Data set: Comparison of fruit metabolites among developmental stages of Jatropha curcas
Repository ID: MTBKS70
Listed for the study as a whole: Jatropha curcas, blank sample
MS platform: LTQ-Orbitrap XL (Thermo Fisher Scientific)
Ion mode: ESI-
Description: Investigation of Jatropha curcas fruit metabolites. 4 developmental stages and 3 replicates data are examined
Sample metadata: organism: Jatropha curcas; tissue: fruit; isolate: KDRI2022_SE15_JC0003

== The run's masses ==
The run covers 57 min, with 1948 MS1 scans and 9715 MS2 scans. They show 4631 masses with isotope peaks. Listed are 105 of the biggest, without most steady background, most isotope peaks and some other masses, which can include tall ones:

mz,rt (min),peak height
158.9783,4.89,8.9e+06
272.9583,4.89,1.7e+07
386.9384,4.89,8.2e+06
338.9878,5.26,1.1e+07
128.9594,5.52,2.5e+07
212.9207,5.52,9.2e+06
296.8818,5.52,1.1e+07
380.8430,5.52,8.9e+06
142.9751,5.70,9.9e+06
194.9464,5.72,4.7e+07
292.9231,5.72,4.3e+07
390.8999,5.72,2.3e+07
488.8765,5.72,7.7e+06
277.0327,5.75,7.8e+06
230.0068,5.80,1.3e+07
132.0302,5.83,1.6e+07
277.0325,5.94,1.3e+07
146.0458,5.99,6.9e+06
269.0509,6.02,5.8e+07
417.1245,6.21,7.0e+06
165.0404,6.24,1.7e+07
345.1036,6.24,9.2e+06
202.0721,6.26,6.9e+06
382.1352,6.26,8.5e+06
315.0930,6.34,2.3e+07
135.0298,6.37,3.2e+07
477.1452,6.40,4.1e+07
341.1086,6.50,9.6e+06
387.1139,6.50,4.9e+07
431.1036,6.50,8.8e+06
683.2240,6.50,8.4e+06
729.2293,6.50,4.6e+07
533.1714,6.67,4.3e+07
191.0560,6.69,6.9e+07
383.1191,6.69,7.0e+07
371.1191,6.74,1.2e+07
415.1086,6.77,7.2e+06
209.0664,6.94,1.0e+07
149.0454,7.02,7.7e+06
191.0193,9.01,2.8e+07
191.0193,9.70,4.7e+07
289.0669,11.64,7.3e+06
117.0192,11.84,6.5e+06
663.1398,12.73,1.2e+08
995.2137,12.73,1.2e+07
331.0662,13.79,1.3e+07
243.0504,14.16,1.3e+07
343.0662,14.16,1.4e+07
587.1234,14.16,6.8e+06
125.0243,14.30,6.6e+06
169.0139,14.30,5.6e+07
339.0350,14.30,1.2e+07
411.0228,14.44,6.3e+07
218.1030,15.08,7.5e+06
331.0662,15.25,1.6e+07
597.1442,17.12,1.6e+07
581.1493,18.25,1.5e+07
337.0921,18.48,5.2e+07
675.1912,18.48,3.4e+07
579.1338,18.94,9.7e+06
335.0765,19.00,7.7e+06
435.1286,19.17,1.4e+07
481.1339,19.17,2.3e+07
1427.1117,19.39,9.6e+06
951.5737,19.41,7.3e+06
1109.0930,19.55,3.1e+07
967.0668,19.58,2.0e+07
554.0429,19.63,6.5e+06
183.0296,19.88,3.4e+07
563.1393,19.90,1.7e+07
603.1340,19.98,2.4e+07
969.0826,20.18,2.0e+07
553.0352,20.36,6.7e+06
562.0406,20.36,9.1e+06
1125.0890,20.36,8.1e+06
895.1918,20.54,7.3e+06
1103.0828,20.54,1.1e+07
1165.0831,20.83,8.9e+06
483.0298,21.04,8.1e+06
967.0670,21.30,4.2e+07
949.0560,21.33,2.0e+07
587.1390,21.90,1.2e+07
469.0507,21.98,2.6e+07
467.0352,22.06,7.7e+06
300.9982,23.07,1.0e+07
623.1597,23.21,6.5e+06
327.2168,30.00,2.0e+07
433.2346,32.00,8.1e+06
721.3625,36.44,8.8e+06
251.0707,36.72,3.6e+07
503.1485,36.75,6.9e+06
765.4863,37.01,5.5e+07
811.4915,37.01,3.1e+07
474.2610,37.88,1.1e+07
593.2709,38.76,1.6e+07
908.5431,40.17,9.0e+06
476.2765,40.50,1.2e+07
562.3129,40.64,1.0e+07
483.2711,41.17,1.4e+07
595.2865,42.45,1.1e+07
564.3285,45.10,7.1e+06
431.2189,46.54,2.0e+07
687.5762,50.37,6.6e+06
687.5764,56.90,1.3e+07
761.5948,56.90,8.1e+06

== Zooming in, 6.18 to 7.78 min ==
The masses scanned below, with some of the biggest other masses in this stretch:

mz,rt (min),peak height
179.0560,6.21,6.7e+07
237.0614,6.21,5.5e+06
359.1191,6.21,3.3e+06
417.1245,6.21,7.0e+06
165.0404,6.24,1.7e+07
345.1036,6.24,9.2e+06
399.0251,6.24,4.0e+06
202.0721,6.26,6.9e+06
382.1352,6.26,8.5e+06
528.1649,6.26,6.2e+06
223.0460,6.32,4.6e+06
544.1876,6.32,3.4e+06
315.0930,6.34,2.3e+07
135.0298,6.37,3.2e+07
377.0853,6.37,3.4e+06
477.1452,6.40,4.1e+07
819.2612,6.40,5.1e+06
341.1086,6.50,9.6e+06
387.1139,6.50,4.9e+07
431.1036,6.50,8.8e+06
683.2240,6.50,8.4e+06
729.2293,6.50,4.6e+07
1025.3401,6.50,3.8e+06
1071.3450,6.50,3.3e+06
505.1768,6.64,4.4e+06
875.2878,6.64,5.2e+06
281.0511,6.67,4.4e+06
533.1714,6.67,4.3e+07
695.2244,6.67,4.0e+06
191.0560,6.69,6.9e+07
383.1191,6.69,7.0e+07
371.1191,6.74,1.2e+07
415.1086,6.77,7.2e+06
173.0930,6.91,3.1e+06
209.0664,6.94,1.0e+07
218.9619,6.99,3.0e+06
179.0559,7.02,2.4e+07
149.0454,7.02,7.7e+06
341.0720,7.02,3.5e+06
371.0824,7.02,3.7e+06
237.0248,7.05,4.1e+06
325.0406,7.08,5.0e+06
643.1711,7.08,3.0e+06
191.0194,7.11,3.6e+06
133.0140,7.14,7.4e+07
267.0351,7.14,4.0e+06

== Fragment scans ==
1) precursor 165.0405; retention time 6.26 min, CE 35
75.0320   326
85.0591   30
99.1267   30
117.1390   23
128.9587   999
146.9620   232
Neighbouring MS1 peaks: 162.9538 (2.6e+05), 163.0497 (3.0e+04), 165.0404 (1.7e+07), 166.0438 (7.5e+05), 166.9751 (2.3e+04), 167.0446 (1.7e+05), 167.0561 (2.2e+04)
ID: Best ion formula, uncertain: C5H9O6-. A better scan would help confirm this. Some main peaks are unassigned, so the spectrum may be mixed.

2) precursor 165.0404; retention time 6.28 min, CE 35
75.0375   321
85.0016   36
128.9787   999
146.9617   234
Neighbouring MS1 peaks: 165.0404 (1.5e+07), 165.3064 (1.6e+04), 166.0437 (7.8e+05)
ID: Best ion formula, uncertain: C5H9O6-. A better scan would help confirm this. Some main peaks are unassigned, so the spectrum may be mixed.

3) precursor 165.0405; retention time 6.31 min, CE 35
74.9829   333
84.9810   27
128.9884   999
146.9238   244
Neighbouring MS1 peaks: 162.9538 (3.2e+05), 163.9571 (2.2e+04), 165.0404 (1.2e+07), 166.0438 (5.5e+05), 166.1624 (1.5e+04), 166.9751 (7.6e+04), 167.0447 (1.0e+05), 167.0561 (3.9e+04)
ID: Best ion formula, uncertain: C5H9O6-. A better scan would help confirm this. Some main peaks are unassigned, so the spectrum may be mixed.

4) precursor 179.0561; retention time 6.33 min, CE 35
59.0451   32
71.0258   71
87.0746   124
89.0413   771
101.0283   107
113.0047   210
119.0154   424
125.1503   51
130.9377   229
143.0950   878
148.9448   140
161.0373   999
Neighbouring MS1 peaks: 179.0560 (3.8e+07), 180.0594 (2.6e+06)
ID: Best ion formula, uncertain: C6H11O6-. This ion alone may not settle the call. Some main peaks are unassigned, so the spectrum may be mixed.

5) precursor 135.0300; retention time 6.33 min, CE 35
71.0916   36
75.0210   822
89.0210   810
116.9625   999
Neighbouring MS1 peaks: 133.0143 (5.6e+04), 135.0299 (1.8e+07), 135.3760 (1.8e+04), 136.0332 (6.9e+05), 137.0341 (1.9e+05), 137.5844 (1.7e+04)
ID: Best ion formula, uncertain: C4H7O5-. Some main peaks are unassigned, so the spectrum may be mixed.

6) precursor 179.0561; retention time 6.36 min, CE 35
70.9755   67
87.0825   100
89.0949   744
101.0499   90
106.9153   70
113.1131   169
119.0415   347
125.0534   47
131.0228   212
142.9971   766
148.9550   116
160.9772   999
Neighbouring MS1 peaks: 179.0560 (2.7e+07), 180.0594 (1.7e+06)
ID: Best ion formula, uncertain: C6H11O6-. This ion alone may not settle the call. Some main peaks are unassigned, so the spectrum may be mixed.

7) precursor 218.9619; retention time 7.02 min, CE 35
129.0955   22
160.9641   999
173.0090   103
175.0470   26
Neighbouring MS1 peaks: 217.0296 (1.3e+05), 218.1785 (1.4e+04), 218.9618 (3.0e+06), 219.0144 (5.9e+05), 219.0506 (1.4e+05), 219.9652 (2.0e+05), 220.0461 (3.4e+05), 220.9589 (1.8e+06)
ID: Likely inorganic or metal-containing ion.

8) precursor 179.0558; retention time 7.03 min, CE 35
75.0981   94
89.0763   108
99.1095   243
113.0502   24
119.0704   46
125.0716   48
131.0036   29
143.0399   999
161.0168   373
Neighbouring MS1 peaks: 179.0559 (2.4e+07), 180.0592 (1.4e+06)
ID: Best ion formula, uncertain: C6H11O6-. A better scan would help confirm this. Some main peaks are unassigned, so the spectrum may be mixed.

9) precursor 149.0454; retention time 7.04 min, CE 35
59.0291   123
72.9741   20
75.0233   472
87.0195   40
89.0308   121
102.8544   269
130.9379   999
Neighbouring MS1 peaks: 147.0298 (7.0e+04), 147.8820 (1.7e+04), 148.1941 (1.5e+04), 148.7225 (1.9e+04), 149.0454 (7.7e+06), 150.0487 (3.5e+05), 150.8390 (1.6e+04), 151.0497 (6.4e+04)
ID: Best ion formula, uncertain: C5H9O5-. A better scan would help confirm this. Some main peaks are unassigned, so the spectrum may be mixed.

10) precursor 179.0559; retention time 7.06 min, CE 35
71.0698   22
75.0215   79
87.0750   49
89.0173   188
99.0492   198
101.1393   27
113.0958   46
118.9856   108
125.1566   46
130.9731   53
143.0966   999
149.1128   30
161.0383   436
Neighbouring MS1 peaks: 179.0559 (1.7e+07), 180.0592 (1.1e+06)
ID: Best ion formula, uncertain: C6H11O6-. A better scan would help confirm this. Some main peaks are unassigned, so the spectrum may be mixed.

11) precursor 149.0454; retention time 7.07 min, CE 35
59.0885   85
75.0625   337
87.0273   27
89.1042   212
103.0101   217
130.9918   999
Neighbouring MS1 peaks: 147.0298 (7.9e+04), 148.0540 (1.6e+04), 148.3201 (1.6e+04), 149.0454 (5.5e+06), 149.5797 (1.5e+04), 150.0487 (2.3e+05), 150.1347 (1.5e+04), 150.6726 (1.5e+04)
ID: Best ion formula, uncertain: C5H9O5-. A better scan would help confirm this. Some main peaks are unassigned, so the spectrum may be mixed.

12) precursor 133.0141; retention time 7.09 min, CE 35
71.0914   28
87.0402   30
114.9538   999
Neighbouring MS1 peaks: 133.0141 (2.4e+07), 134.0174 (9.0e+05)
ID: Best ion formula, uncertain: C4H5O5-. A better scan would help confirm this. Some main peaks are unassigned, so the spectrum may be mixed.

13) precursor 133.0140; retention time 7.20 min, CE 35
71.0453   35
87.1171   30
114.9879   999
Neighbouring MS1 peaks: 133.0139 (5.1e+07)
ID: Best ion formula, uncertain: C4H5O5-. A better scan would help confirm this. Some main peaks are unassigned, so the spectrum may be mixed.

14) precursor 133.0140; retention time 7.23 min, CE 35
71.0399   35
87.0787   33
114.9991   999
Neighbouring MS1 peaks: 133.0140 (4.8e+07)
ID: C4H5O5-; most likely C4H6O5 as [M-H]-. No structure assigned. Some main peaks are unassigned, so the spectrum may be mixed.

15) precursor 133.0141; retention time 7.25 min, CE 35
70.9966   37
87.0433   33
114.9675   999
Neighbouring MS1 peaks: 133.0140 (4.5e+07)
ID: Best ion formula, uncertain: C4H5O5-. A better scan would help confirm this. Some main peaks are unassigned, so the spectrum may be mixed.

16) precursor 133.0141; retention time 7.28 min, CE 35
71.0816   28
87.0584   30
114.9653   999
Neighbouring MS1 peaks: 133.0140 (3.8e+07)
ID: Best ion formula, uncertain: C4H5O5-. A better scan would help confirm this. Some main peaks are unassigned, so the spectrum may be mixed.

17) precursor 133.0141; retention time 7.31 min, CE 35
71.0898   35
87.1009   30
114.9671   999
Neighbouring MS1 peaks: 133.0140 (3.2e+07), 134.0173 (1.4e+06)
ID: Best ion formula, uncertain: C4H5O5-. A better scan would help confirm this. Some main peaks are unassigned, so the spectrum may be mixed.

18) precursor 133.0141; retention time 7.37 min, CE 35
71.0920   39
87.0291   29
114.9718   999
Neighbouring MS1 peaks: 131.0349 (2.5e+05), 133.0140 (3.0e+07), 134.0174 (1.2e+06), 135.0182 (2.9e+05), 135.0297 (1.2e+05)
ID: Likely inorganic or metal-containing ion.

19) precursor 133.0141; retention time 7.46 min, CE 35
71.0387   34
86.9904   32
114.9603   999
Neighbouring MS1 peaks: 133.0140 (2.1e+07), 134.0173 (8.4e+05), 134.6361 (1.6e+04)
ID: Best ion formula, uncertain: C4H5O5-. A better scan would help confirm this. Some main peaks are unassigned, so the spectrum may be mixed.

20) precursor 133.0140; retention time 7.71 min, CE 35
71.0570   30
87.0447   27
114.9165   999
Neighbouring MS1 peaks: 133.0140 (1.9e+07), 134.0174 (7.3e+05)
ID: Composition C4H5O5-; not identified further. A better scan would help confirm this. Some main peaks are unassigned, so the spectrum may be mixed.

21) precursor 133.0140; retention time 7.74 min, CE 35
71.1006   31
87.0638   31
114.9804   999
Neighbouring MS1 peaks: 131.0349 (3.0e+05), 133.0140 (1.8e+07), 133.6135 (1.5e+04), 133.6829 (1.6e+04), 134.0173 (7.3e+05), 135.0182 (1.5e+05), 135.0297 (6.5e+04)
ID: Best ion formula, uncertain: C4H5O5-. Some main peaks are unassigned, so the spectrum may be mixed.

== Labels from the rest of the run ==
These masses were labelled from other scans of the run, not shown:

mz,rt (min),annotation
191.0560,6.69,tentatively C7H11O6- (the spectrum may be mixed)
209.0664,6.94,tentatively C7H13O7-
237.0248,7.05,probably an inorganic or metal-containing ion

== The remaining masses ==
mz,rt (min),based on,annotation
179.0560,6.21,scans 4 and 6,tentatively C6H11O6- (the spectrum may be mixed)
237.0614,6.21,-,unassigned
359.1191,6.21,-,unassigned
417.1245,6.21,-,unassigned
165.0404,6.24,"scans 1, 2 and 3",tentatively C5H9O6- (the spectrum may be mixed)
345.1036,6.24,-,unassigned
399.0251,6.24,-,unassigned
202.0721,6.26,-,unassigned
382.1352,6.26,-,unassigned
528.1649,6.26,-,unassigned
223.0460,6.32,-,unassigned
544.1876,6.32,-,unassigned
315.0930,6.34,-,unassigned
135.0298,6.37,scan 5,tentatively C4H7O5- (the spectrum may be mixed)
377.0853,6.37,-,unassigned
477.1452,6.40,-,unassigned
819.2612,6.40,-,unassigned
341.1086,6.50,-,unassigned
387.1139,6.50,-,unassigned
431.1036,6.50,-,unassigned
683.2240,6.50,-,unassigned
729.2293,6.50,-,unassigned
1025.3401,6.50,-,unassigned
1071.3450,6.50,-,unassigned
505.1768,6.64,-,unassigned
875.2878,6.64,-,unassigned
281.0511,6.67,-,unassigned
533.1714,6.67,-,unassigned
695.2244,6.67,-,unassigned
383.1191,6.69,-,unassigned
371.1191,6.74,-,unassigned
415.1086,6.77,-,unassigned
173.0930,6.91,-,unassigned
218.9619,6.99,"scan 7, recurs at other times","probably an inorganic or metal-containing ion (perhaps background, or a peak's tail)"
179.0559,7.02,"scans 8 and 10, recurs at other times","tentatively C6H11O6- (the spectrum may be mixed) (perhaps background, or a peak's tail)"
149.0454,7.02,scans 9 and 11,tentatively C5H9O5- (the spectrum may be mixed)
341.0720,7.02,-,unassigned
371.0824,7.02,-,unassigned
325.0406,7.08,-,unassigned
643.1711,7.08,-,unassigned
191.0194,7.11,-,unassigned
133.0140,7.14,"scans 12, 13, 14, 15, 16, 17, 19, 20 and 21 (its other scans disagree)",probably C4H6O5 [M-H]- (the spectrum may be mixed)
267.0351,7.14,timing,probably [2M-H]- of the molecule that gives 133.0140 (C4H6O5)

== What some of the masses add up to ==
- At 7.14 min, 2 masses probably come from one molecule, C4H6O5: 133.0140 [M-H]- and 267.0351 [2M-H]-.